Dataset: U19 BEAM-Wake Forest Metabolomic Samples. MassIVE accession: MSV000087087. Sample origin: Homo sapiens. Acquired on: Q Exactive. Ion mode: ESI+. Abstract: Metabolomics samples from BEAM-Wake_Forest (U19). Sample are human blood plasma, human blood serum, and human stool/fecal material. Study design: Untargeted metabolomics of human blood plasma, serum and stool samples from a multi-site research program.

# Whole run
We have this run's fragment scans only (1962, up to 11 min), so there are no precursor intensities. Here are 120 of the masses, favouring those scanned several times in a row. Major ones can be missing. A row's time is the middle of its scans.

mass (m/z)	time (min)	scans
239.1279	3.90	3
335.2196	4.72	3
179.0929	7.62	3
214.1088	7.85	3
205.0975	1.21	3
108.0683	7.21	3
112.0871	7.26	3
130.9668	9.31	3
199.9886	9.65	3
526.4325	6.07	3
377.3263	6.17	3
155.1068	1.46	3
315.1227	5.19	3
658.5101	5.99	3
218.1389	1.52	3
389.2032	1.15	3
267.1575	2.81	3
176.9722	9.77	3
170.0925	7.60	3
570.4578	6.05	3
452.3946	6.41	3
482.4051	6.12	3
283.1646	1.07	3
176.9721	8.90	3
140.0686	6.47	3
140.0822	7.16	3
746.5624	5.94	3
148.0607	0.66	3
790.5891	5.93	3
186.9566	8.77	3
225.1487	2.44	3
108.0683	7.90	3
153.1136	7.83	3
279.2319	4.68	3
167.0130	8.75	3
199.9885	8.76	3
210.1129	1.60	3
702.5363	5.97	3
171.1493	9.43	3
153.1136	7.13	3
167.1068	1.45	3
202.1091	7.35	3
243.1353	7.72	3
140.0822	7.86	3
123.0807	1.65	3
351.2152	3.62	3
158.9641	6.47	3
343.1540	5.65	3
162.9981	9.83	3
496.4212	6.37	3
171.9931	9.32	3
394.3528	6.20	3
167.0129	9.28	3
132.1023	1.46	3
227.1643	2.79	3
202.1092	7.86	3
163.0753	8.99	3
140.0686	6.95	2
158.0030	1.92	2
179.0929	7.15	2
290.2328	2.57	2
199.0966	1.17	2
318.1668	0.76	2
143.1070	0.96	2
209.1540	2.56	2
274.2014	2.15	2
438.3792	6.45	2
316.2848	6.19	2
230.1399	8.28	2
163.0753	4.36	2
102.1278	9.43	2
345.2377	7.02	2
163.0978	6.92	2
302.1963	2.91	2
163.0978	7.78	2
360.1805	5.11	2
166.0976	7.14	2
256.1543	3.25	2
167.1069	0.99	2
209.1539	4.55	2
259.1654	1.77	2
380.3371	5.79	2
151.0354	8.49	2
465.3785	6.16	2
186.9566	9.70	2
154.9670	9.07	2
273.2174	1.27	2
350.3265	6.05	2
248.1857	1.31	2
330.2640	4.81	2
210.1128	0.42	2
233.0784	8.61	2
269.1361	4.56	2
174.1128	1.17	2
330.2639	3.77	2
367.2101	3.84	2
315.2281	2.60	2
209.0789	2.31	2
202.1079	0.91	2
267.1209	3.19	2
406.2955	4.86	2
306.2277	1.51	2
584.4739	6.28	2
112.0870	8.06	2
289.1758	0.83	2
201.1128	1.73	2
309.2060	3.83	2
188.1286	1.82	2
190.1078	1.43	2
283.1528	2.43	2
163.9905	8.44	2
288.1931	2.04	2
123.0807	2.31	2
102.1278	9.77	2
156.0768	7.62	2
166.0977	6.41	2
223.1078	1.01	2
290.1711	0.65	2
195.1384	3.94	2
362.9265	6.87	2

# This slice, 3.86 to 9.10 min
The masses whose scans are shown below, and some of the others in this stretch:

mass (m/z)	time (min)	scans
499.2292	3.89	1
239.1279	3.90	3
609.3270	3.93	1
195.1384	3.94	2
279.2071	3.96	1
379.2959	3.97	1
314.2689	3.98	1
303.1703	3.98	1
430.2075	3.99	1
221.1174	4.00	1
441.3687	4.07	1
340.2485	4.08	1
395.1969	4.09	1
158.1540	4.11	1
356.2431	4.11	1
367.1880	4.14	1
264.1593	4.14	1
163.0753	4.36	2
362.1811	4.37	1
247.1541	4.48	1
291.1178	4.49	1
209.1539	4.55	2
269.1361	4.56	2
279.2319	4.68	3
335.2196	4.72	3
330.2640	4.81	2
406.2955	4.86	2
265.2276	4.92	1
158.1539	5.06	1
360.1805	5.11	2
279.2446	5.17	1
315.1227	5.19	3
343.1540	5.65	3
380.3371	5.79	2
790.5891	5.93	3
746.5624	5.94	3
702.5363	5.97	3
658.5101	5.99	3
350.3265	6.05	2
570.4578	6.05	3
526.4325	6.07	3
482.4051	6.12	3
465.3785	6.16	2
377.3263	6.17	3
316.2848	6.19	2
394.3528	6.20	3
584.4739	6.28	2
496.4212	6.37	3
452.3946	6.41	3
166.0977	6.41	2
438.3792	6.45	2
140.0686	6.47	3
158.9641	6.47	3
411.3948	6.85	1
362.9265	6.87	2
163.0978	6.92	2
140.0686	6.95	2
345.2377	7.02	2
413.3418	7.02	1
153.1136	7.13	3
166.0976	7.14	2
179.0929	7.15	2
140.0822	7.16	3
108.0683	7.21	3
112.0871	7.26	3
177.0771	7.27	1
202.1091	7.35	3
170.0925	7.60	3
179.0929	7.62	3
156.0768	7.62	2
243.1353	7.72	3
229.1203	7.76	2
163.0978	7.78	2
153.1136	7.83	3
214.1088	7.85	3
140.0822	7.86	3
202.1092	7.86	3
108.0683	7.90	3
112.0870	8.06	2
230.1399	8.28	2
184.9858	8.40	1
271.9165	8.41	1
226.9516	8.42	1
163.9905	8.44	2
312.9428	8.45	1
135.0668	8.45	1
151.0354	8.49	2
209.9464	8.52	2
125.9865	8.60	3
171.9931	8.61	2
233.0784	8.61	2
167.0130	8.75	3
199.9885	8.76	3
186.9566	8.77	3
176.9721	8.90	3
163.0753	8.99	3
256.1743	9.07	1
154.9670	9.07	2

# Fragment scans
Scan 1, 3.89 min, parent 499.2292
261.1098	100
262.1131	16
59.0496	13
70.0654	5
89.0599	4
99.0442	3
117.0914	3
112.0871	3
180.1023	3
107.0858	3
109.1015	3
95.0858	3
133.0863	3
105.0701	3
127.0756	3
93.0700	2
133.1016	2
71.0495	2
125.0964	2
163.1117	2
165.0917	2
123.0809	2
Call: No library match. Formula: undetermined. Low-mass fragments fit 70.0654 C4H8N+, 59.0496 C3H7O+.

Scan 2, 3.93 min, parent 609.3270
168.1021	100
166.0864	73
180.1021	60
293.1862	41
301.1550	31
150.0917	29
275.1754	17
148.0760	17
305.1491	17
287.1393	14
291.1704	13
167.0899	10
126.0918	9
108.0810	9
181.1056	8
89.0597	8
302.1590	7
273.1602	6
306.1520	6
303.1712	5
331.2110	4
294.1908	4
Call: C33H45N4O7+; most likely C33H44N4O7 as [M+H]+. No structure assigned. Estimated probability 0.95. Likely class: Tetrapyrroles and derivatives.
Annotated peaks:
108.0810 C7H10N+
126.0918 C7H12NO+
148.0760 C9H10NO+
150.0917 C9H12NO+
166.0864 C9H12NO2+
168.1021 C9H14NO2+
180.1021 C10H14NO2+
273.1602 C16H21N2O2+
275.1754 C16H23N2O2+
287.1393 C16H19N2O3+
291.1704 C16H23N2O3+
293.1862 C16H25N2O3+
301.1550 C17H21N2O3+
303.1712 C17H23N2O3+
305.1491 C16H21N2O4+

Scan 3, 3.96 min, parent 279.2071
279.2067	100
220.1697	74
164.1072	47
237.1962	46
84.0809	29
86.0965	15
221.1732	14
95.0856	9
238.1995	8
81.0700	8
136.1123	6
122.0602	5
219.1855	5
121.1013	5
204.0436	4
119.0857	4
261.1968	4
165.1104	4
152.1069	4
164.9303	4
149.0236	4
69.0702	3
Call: C16H27N2O2+; most likely C16H26N2O2 as [M+H]+. No structure assigned. Estimated probability 0.75.
Annotated peaks:
69.0702 C5H9+
81.0700 C6H9+
84.0809 C5H10N+
86.0965 C5H12N+
95.0856 C7H11+
119.0857 C9H11+
121.1013 C9H13+
122.0602 C7H8NO+
136.1123 C9H14N+
152.1069 C9H14NO+
164.1072 C10H14NO+
219.1855 C14H23N2+ loss of C2H4O2
220.1697 C14H22NO+ loss of C2H5NO
237.1962 C14H25N2O+ loss of C2H2O
261.1968 C16H25N2O+ loss of H2O
279.2067 precursor

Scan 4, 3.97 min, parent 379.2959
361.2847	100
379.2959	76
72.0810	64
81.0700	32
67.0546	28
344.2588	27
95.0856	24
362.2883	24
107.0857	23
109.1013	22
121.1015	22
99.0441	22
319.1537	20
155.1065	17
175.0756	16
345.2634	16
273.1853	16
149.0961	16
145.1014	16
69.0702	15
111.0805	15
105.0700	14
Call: Tentative composition C22H39N2O3+. Estimated probability 0.78.
Annotated peaks:
67.0546 C5H7+
69.0702 C5H9+
72.0810 C4H10N+
81.0700 C6H9+
95.0856 C7H11+
99.0441 C5H7O2+
105.0700 C8H9+
107.0857 C8H11+
109.1013 C8H13+
111.0805 C7H11O+
121.1015 C9H13+
145.1014 C11H13+
149.0961 C10H13O+
155.1065 C9H15O2+
175.0756 C11H11O2+
344.2588 C22H34NO2+ loss of H2O + NH3
361.2847 C22H37N2O2+ loss of H2O
379.2959 precursor

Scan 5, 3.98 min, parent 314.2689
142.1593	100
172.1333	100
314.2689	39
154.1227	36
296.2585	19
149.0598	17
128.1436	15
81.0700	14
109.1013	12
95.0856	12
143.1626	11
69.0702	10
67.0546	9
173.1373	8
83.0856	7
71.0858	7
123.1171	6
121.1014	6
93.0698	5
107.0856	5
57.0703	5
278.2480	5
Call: Composition C18H36NO3+; not identified further. Estimated probability 0.99.
Annotated peaks:
57.0703 C4H9+
67.0546 C5H7+
69.0702 C5H9+
71.0858 C5H11+
81.0700 C6H9+
83.0856 C6H11+
93.0698 C7H9+
95.0856 C7H11+
107.0856 C8H11+
109.1013 C8H13+
121.1014 C9H13+
123.1171 C9H15+
128.1436 C8H18N+
142.1593 C9H20N+
154.1227 C9H16NO+
172.1333 C9H18NO2+
278.2480 C18H32NO+ loss of 2 H2O
296.2585 C18H34NO2+ loss of H2O
314.2689 precursor

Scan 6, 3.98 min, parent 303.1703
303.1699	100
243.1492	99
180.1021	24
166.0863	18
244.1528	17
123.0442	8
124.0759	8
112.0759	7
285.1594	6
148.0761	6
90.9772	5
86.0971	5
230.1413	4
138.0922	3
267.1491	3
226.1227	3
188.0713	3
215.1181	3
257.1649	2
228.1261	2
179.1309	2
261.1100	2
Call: Composition C17H23N2O3+; not identified further. Estimated probability 0.99. Likely class: Tetrapyrroles and derivatives. Possibly formed in the source.
Annotated peaks:
86.0971 C5H12N+
112.0759 C6H10NO+
123.0442 C7H7O2+
124.0759 C7H10NO+
148.0761 C9H10NO+
166.0863 C9H12NO2+
180.1021 C10H14NO2+
243.1492 C15H19N2O+ loss of C2H4O2
285.1594 C17H21N2O2+ loss of H2O
303.1699 precursor

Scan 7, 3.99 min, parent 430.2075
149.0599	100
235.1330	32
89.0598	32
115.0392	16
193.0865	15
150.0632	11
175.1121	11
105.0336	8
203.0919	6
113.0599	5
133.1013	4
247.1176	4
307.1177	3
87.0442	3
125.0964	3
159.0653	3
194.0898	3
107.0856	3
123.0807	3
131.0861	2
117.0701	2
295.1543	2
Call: C20H32NO9+; most likely C20H28O9 as [M+NH4]+. No structure assigned. Estimated probability 0.97. Likely class: Benzene and substituted derivatives.
Possible structures for C20H28O9 [M+NH4]+ (probability):
O=C(CCCC(=O)OCCOCCOC(=O)c1ccccc1)OCCOCCO (in silico) 0.12
something else 0.88
Annotated peaks:
89.0598 C4H9O2+
105.0336 C7H5O+
113.0599 C6H9O2+
115.0392 C5H7O3+
149.0599 C9H9O2+
175.1121 C12H15O+
193.0865 C11H13O3+
203.0919 C9H15O5+
235.1330 C14H19O3+

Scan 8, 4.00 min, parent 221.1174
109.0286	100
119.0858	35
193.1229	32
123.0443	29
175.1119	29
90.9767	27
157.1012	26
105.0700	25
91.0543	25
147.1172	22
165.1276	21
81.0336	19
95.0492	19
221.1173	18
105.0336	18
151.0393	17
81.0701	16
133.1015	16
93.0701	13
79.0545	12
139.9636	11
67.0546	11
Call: Composition C13H17O3+; not identified further. Estimated probability 1.00.
Annotated peaks:
67.0546 C5H7+
79.0545 C6H7+
81.0336 C5H5O+
81.0701 C6H9+
91.0543 C7H7+
93.0701 C7H9+
95.0492 C6H7O+
105.0336 C7H5O+
105.0700 C8H9+
109.0286 C6H5O2+
119.0858 C9H11+
123.0443 C7H7O2+ loss of C6H10O
133.1015 C10H13+ loss of C3H4O3
147.1172 C11H15+ loss of C2H2O3
151.0393 C8H7O3+ loss of C5H10
157.1012 C12H13+ loss of CH2O2 + H2O
165.1276 C11H17O+ loss of C2O2
175.1119 C12H15O+ loss of CH2O2
193.1229 C12H17O2+ loss of CO
221.1173 precursor

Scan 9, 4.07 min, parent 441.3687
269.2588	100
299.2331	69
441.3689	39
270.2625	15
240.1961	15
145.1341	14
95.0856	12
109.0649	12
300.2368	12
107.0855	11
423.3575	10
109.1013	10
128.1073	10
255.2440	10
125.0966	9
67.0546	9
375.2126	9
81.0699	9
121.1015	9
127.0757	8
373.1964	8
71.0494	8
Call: Tentative composition C25H49N2O4+. Estimated probability 0.61.
Annotated peaks:
67.0546 C5H7+
71.0494 C4H7O+
81.0699 C6H9+
95.0856 C7H11+
107.0855 C8H11+
109.0649 C7H9O+
109.1013 C8H13+
121.1015 C9H13+
125.0966 C8H13O+
127.0757 C7H11O2+
128.1073 C7H14NO+
145.1341 C7H17N2O+
240.1961 C14H26NO2+
255.2440 C15H31N2O+
269.2588 C16H33N2O+
299.2331 C16H31N2O3+
423.3575 C25H47N2O3+ loss of H2O
441.3689 precursor

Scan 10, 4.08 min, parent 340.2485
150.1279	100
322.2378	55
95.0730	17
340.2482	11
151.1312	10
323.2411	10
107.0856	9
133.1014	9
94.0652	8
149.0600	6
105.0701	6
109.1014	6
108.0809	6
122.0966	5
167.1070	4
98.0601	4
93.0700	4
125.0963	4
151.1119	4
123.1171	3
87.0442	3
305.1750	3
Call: C19H34NO4+; most likely C19H33NO4 as [M+H]+. No structure assigned. Estimated probability 0.88.
Annotated peaks:
93.0700 C7H9+
94.0652 C6H8N+
98.0601 C5H8NO+
105.0701 C8H9+
107.0856 C8H11+
108.0809 C7H10N+
109.1014 C8H13+
122.0966 C8H12N+
133.1014 C10H13+
149.0600 C9H9O2+
150.1279 C10H16N+
167.1070 C10H15O2+
322.2378 C19H32NO3+ loss of H2O
340.2482 precursor

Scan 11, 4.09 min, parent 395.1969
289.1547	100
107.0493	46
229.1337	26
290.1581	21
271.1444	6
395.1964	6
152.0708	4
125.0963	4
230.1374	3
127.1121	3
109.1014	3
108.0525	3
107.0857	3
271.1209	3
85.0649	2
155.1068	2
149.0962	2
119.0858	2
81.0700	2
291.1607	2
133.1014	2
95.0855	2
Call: C23H27N2O4+; most likely C23H26N2O4 as [M+H]+. No structure assigned. Estimated probability 0.96.
Annotated peaks:
107.0493 C7H7O+
125.0963 C8H13O+
152.0708 C8H10NO2+
229.1337 C14H17N2O+
271.1444 C16H19N2O2+
289.1547 C16H21N2O3+
395.1964 precursor

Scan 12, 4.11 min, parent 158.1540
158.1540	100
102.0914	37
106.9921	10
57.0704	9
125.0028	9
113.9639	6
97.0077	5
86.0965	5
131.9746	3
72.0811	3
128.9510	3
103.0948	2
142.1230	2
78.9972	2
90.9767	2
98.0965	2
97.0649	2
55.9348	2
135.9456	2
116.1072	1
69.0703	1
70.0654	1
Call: Composition C9H20NO+; not identified further. Estimated probability 1.00.
Annotated peaks:
57.0704 C4H9+
72.0811 C4H10N+ loss of C5H10O
86.0965 C5H12N+ loss of C4H8O
98.0965 C6H12N+ loss of C3H8O
102.0914 C5H12NO+ loss of C4H8
142.1230 C8H16NO+ loss of CH4
158.1540 precursor

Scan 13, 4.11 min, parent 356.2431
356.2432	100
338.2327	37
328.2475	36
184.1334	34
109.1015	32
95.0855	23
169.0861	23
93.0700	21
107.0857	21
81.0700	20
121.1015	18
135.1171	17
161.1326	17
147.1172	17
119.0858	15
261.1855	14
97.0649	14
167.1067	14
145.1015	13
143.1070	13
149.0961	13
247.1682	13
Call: Composition C19H34NO5+; not identified further. Estimated probability 0.99.
Annotated peaks:
81.0700 C6H9+
93.0700 C7H9+
95.0855 C7H11+
97.0649 C6H9O+
107.0857 C8H11+
109.1015 C8H13+
119.0858 C9H11+
121.1015 C9H13+
135.1171 C10H15+
143.1070 C8H15O2+
145.1015 C11H13+
147.1172 C11H15+
149.0961 C10H13O+
161.1326 C12H17+
167.1067 C10H15O2+
169.0861 C9H13O3+
184.1334 C10H18NO2+
261.1855 C17H25O2+
338.2327 C19H32NO4+ loss of H2O
356.2432 precursor

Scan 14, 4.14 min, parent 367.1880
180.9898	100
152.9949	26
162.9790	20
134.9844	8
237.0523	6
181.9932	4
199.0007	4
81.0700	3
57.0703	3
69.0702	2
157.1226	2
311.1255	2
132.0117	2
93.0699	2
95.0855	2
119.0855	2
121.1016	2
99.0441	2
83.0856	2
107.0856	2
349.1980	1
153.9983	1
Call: C16H32O7P+; most likely C16H31O7P as [M+H]+. No structure assigned. Estimated probability 0.93. Likely class: Organic phosphonic acids and derivatives.
Possible structures for C16H31O7P [M+H]+ (probability):
CCCCOC(=O)CC(C(=O)O)P(=O)(OCCCC)OCCCC (in silico) 0.07
CCCCOC(=O)CC(C(=O)OCCCC)P(=O)(OCC)OCC (in silico) 0.05
something else 0.88
Annotated peaks:
134.9844 C3H4O4P+
152.9949 C3H6O5P+
162.9790 C4H4O5P+
180.9898 C4H6O6P+
237.0523 C8H14O6P+

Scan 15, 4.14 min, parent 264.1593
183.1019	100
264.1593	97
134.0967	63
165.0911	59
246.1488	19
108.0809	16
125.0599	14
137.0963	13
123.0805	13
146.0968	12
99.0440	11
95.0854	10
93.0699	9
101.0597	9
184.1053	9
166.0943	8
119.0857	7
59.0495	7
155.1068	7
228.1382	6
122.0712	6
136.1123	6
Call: Composition C15H22NO3+; not identified further. Estimated probability 0.99.
Annotated peaks:
59.0495 C3H7O+
93.0699 C7H9+
95.0854 C7H11+
99.0440 C5H7O2+
101.0597 C5H9O2+
108.0809 C7H10N+
119.0857 C9H11+
123.0805 C8H11O+
125.0599 C7H9O2+
134.0967 C9H12N+
136.1123 C9H14N+
137.0963 C9H13O+
146.0968 C10H12N+
155.1068 C9H15O2+
165.0911 C10H13O2+ loss of C5H9NO
183.1019 C10H15O3+ loss of C5H7N
228.1382 C15H18NO+ loss of 2 H2O
246.1488 C15H20NO2+ loss of H2O
264.1593 precursor

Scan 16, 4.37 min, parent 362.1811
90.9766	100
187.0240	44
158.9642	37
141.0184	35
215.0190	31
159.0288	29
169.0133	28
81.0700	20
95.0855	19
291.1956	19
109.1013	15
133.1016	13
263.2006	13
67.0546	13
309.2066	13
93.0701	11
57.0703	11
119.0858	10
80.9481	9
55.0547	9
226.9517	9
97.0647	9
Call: Tentative composition C16H28NO8+. The call may need more than this one scan. Estimated probability 0.55.
Annotated peaks:
55.0547 C4H7+
57.0703 C4H9+
67.0546 C5H7+
81.0700 C6H9+
93.0701 C7H9+
95.0855 C7H11+
97.0647 C6H9O+
109.1013 C8H13+
119.0858 C9H11+
133.1016 C10H13+
141.0184 C6H5O4+
159.0288 C6H7O5+
169.0133 C7H5O5+
187.0240 C7H7O6+

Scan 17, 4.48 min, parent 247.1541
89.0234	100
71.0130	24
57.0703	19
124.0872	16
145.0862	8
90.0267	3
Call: Tentatively dibutyl (s)-malate, CCCCOC(=O)CC(O)C(=O)OCCCC (C12H22O5, [M+H]+). Estimated probability 0.67.
Possible structures for C12H22O5 [M+H]+ (probability):
dibutyl (s)-malate, CCCCOC(=O)CC(O)C(=O)OCCCC 0.67
something else 0.33
Annotated peaks:
57.0703 C4H9+
71.0130 C3H3O2+
89.0234 C3H5O3+
145.0862 C7H13O3+

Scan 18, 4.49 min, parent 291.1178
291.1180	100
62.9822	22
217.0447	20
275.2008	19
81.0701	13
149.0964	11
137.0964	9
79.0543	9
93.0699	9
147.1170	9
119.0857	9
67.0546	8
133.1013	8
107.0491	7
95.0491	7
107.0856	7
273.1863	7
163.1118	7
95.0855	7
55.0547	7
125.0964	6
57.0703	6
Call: Comes out with scan 17, and the two masses fit one molecule, C12H22O5, as [M+H]+ there and [M+2Na-H]+ here. From this scan alone: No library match. Formula: undetermined. Low-mass fragments fit 163.1118 C11H15O+, 149.0964 C10H13O+, 147.1170 C11H15+, 137.0964 C9H13O+, 133.1013 C10H13+, 125.0964 C8H13O+, 119.0857 C9H11+, 107.0856 C8H11+, 107.0491 C7H7O+, 95.0855 C7H11+, 95.0491 C6H7O+, 93.0699 C7H9+, 81.0701 C6H9+, 79.0543 C6H7+, 67.0546 C5H7+, 57.0703 C4H9+, 55.0547 C4H7+.

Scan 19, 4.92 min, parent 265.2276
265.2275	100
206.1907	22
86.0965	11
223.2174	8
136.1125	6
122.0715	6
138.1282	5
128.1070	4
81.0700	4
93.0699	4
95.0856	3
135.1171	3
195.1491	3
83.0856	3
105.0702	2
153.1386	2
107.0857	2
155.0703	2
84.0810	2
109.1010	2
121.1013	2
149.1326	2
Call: Tentative composition C16H29N2O+. Estimated probability 0.61.
Annotated peaks:
81.0700 C6H9+
83.0856 C6H11+
84.0810 C5H10N+
86.0965 C5H12N+
93.0699 C7H9+
95.0856 C7H11+
105.0702 C8H9+
107.0857 C8H11+
109.1010 C8H13+
121.1013 C9H13+
128.1070 C7H14NO+
135.1171 C10H15+
136.1125 C9H14N+
138.1282 C9H16N+
149.1326 C11H17+
153.1386 C9H17N2+
195.1491 C11H19N2O+ loss of C5H10
206.1907 C14H24N+ loss of C2H5NO
223.2174 C14H27N2+ loss of C2H2O
265.2275 precursor

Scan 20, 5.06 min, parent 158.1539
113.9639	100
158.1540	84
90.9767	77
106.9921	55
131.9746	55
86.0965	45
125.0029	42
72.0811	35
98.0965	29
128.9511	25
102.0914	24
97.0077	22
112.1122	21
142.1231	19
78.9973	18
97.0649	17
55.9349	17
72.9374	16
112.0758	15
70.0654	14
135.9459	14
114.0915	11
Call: C9H20NO+; most likely C9H19NO as [M+H]+. No structure assigned. Some main peaks are unassigned, so the spectrum may be mixed.

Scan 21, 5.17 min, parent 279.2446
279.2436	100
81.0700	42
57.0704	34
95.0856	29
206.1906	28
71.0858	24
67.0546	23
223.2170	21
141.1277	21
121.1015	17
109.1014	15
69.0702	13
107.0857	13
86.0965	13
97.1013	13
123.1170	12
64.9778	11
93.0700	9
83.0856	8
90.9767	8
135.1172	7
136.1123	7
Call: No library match. Formula: undetermined. Low-mass fragments fit 141.1277 C9H17O+, 136.1123 C9H14N+, 135.1172 C10H15+, 123.1170 C9H15+, 121.1015 C9H13+, 109.1014 C8H13+, 107.0857 C8H11+, 97.1013 C7H13+, 95.0856 C7H11+, 93.0700 C7H9+, 86.0965 C5H12N+, 83.0856 C6H11+, 81.0700 C6H9+, 71.0858 C5H11+, 69.0702 C5H9+, 67.0546 C5H7+, 57.0704 C4H9+.

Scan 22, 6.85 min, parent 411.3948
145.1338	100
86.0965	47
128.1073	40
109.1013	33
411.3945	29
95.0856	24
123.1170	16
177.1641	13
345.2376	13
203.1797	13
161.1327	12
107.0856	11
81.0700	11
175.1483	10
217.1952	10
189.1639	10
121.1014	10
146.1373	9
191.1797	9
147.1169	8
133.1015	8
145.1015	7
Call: C25H51N2O2+; most likely C25H50N2O2 as [M+H]+. No structure assigned. Estimated probability 0.86.
Possible structures for C25H50N2O2 [M+H]+ (probability):
CCCCCCCCCCCCCCCCCC(=O)NCCCCCNC(C)=O (in silico) 0.18
something else 0.82
Annotated peaks:
81.0700 C6H9+
86.0965 C5H12N+
95.0856 C7H11+
107.0856 C8H11+
109.1013 C8H13+
121.1014 C9H13+
123.1170 C9H15+
128.1073 C7H14NO+
133.1015 C10H13+
145.1015 C11H13+
145.1338 C7H17N2O+
147.1169 C11H15+
161.1327 C12H17+
175.1483 C13H19+
177.1641 C13H21+
189.1639 C14H21+
191.1797 C14H23+
203.1797 C15H23+
217.1952 C16H25+
411.3945 precursor

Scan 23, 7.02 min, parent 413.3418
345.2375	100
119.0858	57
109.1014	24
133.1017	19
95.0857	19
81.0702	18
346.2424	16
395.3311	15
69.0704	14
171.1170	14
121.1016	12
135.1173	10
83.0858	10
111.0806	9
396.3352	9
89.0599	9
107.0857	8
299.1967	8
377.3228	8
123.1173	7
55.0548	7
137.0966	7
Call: C28H45O2+; most likely C28H44O2 as [M+H]+. No structure assigned. Estimated probability 0.81.
Annotated peaks:
55.0548 C4H7+
69.0704 C5H9+
81.0702 C6H9+
83.0858 C6H11+
95.0857 C7H11+
107.0857 C8H11+
109.1014 C8H13+
111.0806 C7H11O+
119.0858 C9H11+
121.1016 C9H13+
123.1173 C9H15+
133.1017 C10H13+
135.1173 C10H15+
137.0966 C9H13O+
171.1170 C13H15+
395.3311 C28H43O+ loss of H2O

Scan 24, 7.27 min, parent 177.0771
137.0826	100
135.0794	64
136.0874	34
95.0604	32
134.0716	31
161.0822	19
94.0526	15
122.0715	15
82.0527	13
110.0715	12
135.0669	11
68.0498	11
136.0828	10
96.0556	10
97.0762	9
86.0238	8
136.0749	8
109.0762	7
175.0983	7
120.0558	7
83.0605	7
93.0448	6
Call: Tentative composition C8H9N4O+. Estimated probability 0.85.
Annotated peaks:
68.0498 C4H6N+
83.0605 C4H7N2+ loss of C4H2N2O
93.0448 C5H5N2+ loss of C3H4N2O
94.0526 C5H6N2+•
95.0604 C5H7N2+ loss of C3H2N2O
96.0556 C4H6N3+ loss of C4H3NO
109.0762 C6H9N2+ loss of C2N2O
110.0715 C5H8N3+ loss of C3HNO
120.0558 C6H6N3+ loss of C2H3NO
122.0715 C6H8N3+ loss of C2HNO
134.0716 C7H8N3+ loss of HNCO
135.0669 C6H7N4+ loss of C2H2O
135.0794 C7H9N3+•

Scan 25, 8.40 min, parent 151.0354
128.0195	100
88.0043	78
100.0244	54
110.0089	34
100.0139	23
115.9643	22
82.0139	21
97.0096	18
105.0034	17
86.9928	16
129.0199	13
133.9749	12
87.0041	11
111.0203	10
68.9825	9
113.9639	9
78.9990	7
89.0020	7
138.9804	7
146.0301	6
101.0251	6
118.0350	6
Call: Likely magnesium adduct ion: MgC5H7N2O2+. A better scan would help confirm this. Estimated probability 0.77.

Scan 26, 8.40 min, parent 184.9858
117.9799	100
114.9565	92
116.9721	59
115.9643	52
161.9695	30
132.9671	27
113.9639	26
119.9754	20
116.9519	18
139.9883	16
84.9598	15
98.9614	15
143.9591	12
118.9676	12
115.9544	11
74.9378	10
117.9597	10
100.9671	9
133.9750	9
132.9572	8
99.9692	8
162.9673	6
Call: Likely inorganic or metal-containing ion. Estimated probability 0.80.

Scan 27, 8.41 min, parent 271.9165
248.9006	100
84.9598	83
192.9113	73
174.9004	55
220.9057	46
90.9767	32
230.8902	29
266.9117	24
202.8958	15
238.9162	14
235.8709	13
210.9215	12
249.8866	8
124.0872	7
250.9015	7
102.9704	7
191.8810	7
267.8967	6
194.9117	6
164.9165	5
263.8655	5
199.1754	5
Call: Likely inorganic or metal-containing ion. Estimated probability 0.80.

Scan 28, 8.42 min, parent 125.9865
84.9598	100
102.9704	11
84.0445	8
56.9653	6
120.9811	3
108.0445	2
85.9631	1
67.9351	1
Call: Likely calcium adduct ion: CaC3H4NO2+. Estimated probability 0.65.

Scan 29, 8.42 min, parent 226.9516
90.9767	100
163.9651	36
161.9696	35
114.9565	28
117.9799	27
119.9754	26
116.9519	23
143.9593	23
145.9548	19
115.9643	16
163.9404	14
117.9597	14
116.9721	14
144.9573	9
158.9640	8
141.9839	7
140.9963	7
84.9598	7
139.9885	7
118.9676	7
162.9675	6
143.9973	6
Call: Likely salt cluster ion. Estimated probability 0.80.

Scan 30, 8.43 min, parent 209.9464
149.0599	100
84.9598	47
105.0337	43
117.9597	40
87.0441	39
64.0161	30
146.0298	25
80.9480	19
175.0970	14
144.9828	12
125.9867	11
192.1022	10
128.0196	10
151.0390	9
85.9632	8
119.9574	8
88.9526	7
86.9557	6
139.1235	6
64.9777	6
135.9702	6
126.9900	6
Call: Likely inorganic or metal-containing ion. A better scan would help confirm this. Estimated probability 0.78.

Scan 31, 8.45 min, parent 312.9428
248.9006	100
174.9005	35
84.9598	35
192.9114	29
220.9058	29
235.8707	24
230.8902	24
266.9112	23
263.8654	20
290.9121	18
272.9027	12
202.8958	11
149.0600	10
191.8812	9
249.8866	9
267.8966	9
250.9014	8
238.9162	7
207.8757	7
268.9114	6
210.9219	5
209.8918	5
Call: Likely inorganic or metal-containing ion. Estimated probability 0.80.

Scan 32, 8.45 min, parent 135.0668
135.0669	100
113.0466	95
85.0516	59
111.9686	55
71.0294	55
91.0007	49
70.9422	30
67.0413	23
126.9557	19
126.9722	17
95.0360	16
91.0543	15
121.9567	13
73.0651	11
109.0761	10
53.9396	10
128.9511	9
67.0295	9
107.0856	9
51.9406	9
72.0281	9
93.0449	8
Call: Tentative composition C6H7N4+. The call may need more than this one scan. Some main peaks are unassigned, so the spectrum may be mixed.

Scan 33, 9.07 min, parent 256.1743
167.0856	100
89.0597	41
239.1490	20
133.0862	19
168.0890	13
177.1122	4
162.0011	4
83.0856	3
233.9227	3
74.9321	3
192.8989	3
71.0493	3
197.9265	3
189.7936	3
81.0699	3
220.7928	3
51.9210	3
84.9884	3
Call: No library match. Formula: undetermined. Precursor loses NH3 to 239.1490.

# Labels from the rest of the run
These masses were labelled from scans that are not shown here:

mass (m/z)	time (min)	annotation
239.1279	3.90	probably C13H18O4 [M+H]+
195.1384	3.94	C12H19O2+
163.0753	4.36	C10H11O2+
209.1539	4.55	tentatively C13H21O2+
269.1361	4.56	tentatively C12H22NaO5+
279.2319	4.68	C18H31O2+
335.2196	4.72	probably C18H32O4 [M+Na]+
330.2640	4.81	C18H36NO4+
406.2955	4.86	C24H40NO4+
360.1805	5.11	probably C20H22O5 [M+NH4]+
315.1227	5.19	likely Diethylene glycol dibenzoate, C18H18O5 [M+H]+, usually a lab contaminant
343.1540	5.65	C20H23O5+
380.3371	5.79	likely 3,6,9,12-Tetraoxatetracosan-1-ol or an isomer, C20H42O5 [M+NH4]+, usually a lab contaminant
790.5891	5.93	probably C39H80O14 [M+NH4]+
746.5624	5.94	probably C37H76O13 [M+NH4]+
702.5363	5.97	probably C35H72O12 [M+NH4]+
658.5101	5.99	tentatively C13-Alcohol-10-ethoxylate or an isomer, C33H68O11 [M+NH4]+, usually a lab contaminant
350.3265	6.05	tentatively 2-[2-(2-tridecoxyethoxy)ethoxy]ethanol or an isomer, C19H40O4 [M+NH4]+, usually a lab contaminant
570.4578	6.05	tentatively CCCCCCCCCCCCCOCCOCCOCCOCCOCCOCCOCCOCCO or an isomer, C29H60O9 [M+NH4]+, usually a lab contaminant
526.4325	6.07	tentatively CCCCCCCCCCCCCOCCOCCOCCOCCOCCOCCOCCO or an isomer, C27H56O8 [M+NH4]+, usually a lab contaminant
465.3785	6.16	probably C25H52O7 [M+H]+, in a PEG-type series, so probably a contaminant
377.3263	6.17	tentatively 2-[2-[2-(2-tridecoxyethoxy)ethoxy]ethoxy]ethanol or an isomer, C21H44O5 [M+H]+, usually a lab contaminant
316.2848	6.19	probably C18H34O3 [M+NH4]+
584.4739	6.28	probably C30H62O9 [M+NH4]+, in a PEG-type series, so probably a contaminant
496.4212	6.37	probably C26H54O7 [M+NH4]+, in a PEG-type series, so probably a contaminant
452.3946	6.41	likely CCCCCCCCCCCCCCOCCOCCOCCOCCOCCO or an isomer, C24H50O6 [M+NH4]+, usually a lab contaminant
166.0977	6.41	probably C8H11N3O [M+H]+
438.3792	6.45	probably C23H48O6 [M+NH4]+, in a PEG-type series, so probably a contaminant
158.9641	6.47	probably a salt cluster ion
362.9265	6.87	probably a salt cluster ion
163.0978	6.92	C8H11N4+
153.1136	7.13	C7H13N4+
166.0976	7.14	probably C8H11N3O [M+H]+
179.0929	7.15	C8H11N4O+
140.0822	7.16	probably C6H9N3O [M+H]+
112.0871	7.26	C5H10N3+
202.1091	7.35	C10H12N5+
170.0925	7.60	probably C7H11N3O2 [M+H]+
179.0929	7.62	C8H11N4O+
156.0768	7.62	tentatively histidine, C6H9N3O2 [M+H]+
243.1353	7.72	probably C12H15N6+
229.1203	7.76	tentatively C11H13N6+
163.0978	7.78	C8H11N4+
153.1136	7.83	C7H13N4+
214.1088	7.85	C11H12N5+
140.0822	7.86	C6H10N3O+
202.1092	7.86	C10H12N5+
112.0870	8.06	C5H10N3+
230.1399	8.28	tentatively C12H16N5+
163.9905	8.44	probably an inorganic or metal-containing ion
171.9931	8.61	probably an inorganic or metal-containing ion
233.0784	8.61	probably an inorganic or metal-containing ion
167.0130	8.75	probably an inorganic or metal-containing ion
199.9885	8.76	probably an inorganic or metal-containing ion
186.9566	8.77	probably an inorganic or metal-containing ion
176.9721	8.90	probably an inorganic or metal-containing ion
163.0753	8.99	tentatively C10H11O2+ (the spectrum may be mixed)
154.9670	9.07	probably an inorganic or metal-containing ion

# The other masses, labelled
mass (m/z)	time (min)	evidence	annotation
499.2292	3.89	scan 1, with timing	probably [2M+Na]+ of the molecule that gives 239.1279 (C13H18O4)
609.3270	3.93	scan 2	probably C33H44N4O7 [M+H]+
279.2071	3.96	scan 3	probably C16H26N2O2 [M+H]+
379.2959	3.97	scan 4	tentatively C22H39N2O3+
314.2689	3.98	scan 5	C18H36NO3+
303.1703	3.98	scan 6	C17H23N2O3+
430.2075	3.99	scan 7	probably C20H28O9 [M+NH4]+
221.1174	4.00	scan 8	C13H17O3+
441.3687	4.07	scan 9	tentatively C25H49N2O4+
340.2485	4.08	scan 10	probably C19H33NO4 [M+H]+
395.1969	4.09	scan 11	probably C23H26N2O4 [M+H]+
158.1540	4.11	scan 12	C9H20NO+
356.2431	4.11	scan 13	C19H34NO5+
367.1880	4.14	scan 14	probably C16H31O7P [M+H]+
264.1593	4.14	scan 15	C15H22NO3+
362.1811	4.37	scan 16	tentatively C16H28NO8+
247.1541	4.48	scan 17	tentatively dibutyl (s)-malate, C12H22O5 [M+H]+, usually a lab contaminant
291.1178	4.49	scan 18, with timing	probably [M+2Na-H]+ of the molecule that gives 247.1541 (tentatively dibutyl (s)-malate), usually a lab contaminant
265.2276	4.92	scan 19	tentatively C16H29N2O+
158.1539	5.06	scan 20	probably C9H19NO [M+H]+ (the spectrum may be mixed)
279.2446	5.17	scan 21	no label
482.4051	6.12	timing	probably [M+NH4]+ of the molecule that gives 465.3785 (C25H52O7), in a PEG-type series, so probably a contaminant
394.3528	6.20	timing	probably [M+NH4]+ of the molecule that gives 377.3263 (C21H44O5), usually a lab contaminant
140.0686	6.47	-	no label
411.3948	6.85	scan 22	probably C25H50N2O2 [M+H]+
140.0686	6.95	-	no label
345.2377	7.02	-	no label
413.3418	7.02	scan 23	probably C28H44O2 [M+H]+
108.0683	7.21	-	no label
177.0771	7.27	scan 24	tentatively C8H9N4O+
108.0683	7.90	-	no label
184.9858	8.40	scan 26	probably an inorganic or metal-containing ion
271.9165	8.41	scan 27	probably an inorganic or metal-containing ion
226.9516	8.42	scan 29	probably a salt cluster ion
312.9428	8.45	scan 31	probably an inorganic or metal-containing ion
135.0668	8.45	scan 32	tentatively C6H7N4+ (the spectrum may be mixed)
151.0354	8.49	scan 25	probably a magnesium adduct ion
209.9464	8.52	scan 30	probably an inorganic or metal-containing ion
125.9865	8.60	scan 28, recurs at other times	probably a calcium adduct ion (perhaps background, or a peak's tail)
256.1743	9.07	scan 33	no label

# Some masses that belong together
- At 3.90 min, 2 masses probably come from one molecule, C13H18O4: 239.1279 [M+H]+ and 499.2292 [2M+Na]+.
- At 4.48 min, 2 masses probably come from one molecule, tentatively dibutyl (s)-malate (C12H22O5), usually a lab contaminant: 247.1541 [M+H]+ and 291.1178 [M+2Na-H]+.
- At 6.16 min, 2 masses probably come from one molecule, C25H52O7, in a PEG-type series, so probably a contaminant: 465.3785 [M+H]+ and 482.4051 [M+NH4]+.
- At 6.17 min, 2 masses probably come from one molecule, tentatively 2-[2-[2-(2-tridecoxyethoxy)ethoxy]ethoxy]ethanol or an isomer (C21H44O5), usually a lab contaminant: 377.3263 [M+H]+ and 394.3528 [M+NH4]+.